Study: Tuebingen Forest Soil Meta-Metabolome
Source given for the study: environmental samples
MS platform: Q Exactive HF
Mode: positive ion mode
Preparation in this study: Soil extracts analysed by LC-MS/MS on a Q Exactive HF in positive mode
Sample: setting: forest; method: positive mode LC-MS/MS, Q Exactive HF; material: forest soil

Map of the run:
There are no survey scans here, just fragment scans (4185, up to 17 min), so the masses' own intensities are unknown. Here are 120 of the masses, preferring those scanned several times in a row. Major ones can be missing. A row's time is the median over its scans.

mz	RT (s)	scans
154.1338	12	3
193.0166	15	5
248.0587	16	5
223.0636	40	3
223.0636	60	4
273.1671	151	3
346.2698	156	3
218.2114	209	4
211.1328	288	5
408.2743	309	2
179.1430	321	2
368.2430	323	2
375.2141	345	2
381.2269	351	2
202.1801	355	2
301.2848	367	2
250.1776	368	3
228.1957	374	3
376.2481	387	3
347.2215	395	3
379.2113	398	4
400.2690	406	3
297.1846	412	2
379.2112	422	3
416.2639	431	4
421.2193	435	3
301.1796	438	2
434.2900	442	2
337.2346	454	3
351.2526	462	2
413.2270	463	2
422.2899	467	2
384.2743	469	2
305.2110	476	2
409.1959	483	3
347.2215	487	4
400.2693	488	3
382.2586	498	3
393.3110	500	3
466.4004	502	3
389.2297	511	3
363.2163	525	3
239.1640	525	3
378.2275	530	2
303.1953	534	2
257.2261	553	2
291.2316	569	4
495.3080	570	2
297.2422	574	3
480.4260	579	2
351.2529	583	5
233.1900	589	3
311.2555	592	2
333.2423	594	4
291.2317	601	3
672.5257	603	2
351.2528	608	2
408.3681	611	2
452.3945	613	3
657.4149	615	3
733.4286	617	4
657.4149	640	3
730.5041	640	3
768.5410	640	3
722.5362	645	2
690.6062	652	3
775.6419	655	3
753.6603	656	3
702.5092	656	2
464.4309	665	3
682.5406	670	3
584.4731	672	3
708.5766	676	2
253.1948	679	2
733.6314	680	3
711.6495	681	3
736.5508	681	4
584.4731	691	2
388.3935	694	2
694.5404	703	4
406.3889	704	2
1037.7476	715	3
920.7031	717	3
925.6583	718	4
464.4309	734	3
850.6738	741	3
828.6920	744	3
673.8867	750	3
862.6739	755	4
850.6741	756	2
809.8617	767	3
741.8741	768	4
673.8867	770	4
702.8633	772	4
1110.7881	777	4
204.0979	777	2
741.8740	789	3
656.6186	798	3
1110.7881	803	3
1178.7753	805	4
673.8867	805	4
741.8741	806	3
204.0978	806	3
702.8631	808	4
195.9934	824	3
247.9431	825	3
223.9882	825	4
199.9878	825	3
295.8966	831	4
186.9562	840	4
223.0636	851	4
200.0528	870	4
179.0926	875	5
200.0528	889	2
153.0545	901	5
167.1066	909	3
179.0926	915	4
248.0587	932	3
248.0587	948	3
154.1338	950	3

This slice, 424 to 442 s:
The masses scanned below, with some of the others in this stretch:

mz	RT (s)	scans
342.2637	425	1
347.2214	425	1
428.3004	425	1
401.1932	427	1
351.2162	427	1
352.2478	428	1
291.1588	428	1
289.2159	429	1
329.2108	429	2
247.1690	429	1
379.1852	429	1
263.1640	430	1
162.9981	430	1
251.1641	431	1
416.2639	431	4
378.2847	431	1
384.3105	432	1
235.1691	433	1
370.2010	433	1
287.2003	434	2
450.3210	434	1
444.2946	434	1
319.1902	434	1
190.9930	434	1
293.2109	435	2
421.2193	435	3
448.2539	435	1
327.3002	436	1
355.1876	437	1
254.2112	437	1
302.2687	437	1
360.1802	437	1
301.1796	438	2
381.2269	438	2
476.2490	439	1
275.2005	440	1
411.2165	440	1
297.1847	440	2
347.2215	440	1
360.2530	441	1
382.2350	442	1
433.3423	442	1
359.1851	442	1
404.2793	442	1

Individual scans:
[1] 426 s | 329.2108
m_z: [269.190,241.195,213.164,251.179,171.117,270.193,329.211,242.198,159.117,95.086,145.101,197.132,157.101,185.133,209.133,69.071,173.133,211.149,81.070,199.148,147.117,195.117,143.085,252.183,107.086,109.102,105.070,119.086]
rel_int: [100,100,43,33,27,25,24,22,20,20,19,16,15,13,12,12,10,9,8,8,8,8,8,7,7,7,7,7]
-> Assigned product ions: 269.190 C19H25O+, 251.179 C19H23+, 241.195 C18H25+, 213.164 C16H21+, 171.117 C13H15+, 159.117 C12H15+. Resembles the [M+H-H2O]+ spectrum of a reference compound (COC(=O)C1(C)CCCC2(C)C3CCC4CC3(CCC12)CC4C(=O)O, m/z 331.2268); the precursor differs by -H2. That gives C21H29O3+. Treat the relationship as a lead only.

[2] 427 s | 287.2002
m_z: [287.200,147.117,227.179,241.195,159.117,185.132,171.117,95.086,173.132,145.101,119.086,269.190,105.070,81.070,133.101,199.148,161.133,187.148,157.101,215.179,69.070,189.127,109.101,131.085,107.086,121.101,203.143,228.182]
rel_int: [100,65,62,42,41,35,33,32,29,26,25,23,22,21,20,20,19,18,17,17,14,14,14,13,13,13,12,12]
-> Fragments: 241.195 C18H25+, 227.179 C17H23+, 185.132 C14H17+, 171.117 C13H15+, 159.117 C12H15+, 147.117 C11H15+. The ion is C19H27O2+.

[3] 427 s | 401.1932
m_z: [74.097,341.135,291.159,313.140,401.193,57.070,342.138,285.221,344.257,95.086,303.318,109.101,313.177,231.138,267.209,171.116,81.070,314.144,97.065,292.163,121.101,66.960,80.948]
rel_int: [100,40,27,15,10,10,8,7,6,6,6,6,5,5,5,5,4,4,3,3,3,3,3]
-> Best ion formula, uncertain: C21H30NaO6+. A better scan would help confirm this. Some main peaks are unassigned, so the spectrum may be mixed.

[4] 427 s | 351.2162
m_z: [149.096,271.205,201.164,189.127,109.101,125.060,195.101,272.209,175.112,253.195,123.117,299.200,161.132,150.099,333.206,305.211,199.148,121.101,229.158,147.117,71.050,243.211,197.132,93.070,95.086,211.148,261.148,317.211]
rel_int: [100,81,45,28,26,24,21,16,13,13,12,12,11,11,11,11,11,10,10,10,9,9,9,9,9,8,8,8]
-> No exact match. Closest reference: 7-hydroxy-1,4a-dimethyl-9-oxo-7-propan-2-yl-2,3,4,4b,5,6,10,10a-octahydrophenanthrene-1-carboxylic acid, CC(C)C1(O)C=C2C(=O)CC3C(C)(C(=O)O)CCCC3(C)C2CC1 ([M+H-H2O]+ 317.2111), shifted by +34.0055 (+H2O2). Ion formula C20H31O5+. The scaffold is a hypothesis.

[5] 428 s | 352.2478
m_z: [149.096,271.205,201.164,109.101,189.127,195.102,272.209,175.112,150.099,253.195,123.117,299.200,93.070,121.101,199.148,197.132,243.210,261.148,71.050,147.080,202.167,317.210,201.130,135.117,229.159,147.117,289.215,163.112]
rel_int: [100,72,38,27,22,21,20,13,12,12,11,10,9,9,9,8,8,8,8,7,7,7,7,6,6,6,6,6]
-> Peaks explained: 271.205 C19H27O+, 201.164 C15H21+, 195.102 C11H15O3+, 189.127 C13H17O+, 149.096 C10H13O+, 109.101 C8H13+. Likely formula C20H30O4 ([M+NH4]+, ion C20H34NO4+). Class: Prenol lipids.

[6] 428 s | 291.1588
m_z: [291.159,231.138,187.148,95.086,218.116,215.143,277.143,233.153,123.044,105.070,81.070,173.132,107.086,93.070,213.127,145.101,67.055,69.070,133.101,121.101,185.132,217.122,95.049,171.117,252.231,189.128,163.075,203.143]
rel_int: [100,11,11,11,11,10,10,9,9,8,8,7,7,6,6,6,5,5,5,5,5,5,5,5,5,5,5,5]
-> Assigned product ions: 231.138 C15H19O2+, 215.143 C15H19O+, 187.148 C14H19+, 95.086 C7H11+. The ion is C17H23O4+.

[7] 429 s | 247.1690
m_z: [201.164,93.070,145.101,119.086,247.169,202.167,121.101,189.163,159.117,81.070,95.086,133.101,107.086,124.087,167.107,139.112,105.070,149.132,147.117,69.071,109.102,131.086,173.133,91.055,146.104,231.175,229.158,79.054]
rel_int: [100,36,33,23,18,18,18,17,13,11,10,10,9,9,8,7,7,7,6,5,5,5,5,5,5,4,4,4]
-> Assigned product ions: 201.164 C15H21+, 189.163 C14H21+, 159.117 C12H15+, 145.101 C11H13+, 119.086 C9H11+, 93.070 C7H9+. The ion is C16H23O2+.

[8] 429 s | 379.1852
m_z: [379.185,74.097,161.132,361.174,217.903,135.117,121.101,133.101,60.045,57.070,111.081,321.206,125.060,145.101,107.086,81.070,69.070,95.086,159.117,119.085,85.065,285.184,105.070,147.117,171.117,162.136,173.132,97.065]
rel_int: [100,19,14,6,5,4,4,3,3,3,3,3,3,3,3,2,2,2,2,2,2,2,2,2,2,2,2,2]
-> Elutes with scan 5, and the two masses fit one molecule, C20H30O4, as [M+NH4]+ there and [M+2Na-H]+ here. Without that clue: Low-mass fragments fit 161.132 C12H17+, 145.101 C11H13+, 135.117 C10H15+, 125.060 C7H9O2+, 111.081 C7H11O+.

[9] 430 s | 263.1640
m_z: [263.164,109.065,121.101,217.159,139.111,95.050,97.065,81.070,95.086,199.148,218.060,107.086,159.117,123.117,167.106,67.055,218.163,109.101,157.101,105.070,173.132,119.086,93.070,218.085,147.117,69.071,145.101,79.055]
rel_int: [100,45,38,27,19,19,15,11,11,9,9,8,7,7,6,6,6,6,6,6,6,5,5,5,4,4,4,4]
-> Fragments: 217.159 C15H21O+, 139.111 C9H15O+, 109.065 C7H9O+, 95.050 C6H7O+. Likely formula C16H22O3 ([M+H]+, ion C16H23O3+).

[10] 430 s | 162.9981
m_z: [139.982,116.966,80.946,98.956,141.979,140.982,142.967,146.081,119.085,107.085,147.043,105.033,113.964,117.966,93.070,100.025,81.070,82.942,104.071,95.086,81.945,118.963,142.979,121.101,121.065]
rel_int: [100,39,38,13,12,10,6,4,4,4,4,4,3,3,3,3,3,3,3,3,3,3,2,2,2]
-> Likely inorganic or metal-containing ion.

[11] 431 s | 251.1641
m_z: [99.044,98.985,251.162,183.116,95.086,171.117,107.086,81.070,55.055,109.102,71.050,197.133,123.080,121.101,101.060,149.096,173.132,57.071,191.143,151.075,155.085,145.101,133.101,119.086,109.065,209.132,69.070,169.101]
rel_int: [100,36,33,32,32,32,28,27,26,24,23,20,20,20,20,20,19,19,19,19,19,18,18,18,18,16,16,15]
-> Assigned ions: 99.044 C5H7O2+, 95.086 C7H11+. Likely formula C15H22O3 ([M+H]+, ion C15H23O3+).

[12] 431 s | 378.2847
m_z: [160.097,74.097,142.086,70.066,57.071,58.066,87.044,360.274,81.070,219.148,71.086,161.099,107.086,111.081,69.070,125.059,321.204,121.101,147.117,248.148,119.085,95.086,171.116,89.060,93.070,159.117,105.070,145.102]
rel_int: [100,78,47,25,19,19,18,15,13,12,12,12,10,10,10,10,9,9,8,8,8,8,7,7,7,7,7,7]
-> Peaks explained: 360.274 C19H38NO5+, 160.097 C7H14NO3+, 87.044 C4H7O2+, 81.070 C6H9+, 71.086 C5H11+, 57.071 C4H9+. Best ion formula, uncertain: C19H40NO6+.

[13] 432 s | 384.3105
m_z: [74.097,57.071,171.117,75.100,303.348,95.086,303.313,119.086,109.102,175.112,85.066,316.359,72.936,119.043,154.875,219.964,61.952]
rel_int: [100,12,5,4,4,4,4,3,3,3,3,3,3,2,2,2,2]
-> Assigned ions: 74.097 C4H12N+, 57.071 C4H9+. Best ion formula, uncertain: C22H42NO4+.

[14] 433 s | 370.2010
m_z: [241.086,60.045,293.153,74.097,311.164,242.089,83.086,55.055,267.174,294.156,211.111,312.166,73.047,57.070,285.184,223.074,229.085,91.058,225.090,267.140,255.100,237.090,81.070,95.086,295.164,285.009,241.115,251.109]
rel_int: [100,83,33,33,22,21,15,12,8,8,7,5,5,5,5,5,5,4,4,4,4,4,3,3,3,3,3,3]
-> Fragments: 241.086 C15H13O3+, 60.045 C2H6NO+. The ion is C22H28NO4+.

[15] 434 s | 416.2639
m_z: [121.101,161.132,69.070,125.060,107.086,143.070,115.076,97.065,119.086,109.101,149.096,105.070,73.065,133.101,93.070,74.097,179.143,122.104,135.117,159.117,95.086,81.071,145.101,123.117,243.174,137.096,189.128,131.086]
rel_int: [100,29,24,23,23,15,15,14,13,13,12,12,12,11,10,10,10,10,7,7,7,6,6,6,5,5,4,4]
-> Assigned ions: 161.132 C12H17+, 125.060 C7H9O2+, 107.086 C8H11+, 69.070 C5H9+. Likely formula C21H34O7 ([M+NH4]+, ion C21H38NO7+).

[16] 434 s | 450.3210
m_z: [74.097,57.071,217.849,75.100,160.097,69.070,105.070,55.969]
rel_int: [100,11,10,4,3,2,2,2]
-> Best ion formula, uncertain: C26H44NO5+. This ion alone may not settle the call.

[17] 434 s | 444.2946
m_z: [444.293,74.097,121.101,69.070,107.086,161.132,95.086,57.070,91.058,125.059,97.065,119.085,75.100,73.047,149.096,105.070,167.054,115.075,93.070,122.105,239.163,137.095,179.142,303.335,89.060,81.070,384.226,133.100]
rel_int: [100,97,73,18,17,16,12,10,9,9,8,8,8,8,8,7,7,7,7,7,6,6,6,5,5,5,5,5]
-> Low-mass fragments fit 119.085 C9H11+, 107.086 C8H11+, 97.065 C6H9O+, 95.086 C7H11+, 69.070 C5H9+.

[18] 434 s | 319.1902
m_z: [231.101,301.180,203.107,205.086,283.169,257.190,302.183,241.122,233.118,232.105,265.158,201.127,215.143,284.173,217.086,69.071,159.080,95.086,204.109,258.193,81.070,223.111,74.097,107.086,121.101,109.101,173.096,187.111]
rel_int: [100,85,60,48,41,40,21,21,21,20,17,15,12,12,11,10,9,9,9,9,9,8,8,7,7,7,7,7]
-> Assigned ions: 301.180 C19H25O3+, 283.169 C19H23O2+, 257.190 C18H25O+, 231.101 C14H15O3+, 205.086 C12H13O3+, 203.107 C13H15O2+. Likely formula C19H26O4 ([M+H]+, ion C19H27O4+).

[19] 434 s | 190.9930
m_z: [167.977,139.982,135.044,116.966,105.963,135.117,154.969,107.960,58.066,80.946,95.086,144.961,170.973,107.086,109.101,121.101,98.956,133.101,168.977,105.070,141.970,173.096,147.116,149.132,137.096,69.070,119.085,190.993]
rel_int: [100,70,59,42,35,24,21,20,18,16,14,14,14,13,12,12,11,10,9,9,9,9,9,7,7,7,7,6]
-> Likely inorganic or metal-containing ion.

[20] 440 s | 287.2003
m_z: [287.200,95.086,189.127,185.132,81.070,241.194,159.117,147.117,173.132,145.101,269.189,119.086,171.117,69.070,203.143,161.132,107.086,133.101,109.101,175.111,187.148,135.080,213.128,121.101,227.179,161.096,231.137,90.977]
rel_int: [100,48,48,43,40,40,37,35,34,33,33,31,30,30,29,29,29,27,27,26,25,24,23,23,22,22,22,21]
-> Neutral losses: H2O to 269.189, CH2O2 to 241.194, C4H8 to 231.137, C2H4O2 to 227.179. The ion is C19H27O2+. A better scan would help confirm this.

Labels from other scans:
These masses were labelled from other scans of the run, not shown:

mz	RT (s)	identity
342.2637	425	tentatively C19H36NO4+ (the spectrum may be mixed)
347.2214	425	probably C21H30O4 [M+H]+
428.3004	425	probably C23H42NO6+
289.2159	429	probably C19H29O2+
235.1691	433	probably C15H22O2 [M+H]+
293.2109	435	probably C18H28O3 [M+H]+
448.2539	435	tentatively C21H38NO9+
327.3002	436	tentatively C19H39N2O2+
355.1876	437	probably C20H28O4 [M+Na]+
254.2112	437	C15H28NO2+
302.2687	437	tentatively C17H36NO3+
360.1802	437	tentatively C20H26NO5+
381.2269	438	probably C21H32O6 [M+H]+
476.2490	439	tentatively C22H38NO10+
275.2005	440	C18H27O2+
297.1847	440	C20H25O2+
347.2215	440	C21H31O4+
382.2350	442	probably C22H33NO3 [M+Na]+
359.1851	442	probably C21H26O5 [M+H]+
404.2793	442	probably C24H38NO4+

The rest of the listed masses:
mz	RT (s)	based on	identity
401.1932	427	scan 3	tentatively C21H30NaO6+ (the spectrum may be mixed)
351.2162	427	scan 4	C20H31O5+
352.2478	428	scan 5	probably C20H30O4 [M+NH4]+
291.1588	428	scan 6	C17H23O4+
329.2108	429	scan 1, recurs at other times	C21H29O3+ (perhaps background, or a peak's tail)
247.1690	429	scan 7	C16H23O2+
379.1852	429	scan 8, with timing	probably [M+2Na-H]+ of the molecule that gives 352.2478 (C20H30O4)
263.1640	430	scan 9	probably C16H22O3 [M+H]+
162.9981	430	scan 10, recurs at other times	probably an inorganic or metal-containing ion (perhaps background, or a peak's tail)
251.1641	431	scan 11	probably C15H22O3 [M+H]+
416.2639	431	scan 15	probably C21H34O7 [M+NH4]+
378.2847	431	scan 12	tentatively C19H40NO6+
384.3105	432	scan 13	tentatively C22H42NO4+
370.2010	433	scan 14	C22H28NO4+
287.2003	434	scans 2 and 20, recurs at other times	C19H27O2+ (perhaps background, or a peak's tail)
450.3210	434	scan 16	tentatively C26H44NO5+
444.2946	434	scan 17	unknown
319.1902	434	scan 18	probably C19H26O4 [M+H]+
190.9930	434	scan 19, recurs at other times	probably an inorganic or metal-containing ion (perhaps background, or a peak's tail)
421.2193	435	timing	probably [M+Na]+ of the molecule that gives 416.2639 (C21H34O7)
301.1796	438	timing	probably [M+H-H2O]+ of the molecule that gives 319.1902 (C19H26O4)
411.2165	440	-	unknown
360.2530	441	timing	probably [M+H]+ of the molecule that gives 382.2350 (C22H33NO3)
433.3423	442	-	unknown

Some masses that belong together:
- At 428 s, 2 masses probably come from one molecule, C20H30O4: 352.2478 [M+NH4]+ and 379.1852 [M+2Na-H]+.
- At 431 s, 2 masses probably come from one molecule, C21H34O7: 416.2639 [M+NH4]+ and 421.2193 [M+Na]+.
- At 434 s, 2 masses probably come from one molecule, C19H26O4: 319.1902 [M+H]+ and 301.1796 [M+H-H2O]+.
- At 442 s, 2 masses probably come from one molecule, C22H33NO3: 382.2350 [M+Na]+ and 360.2530 [M+H]+.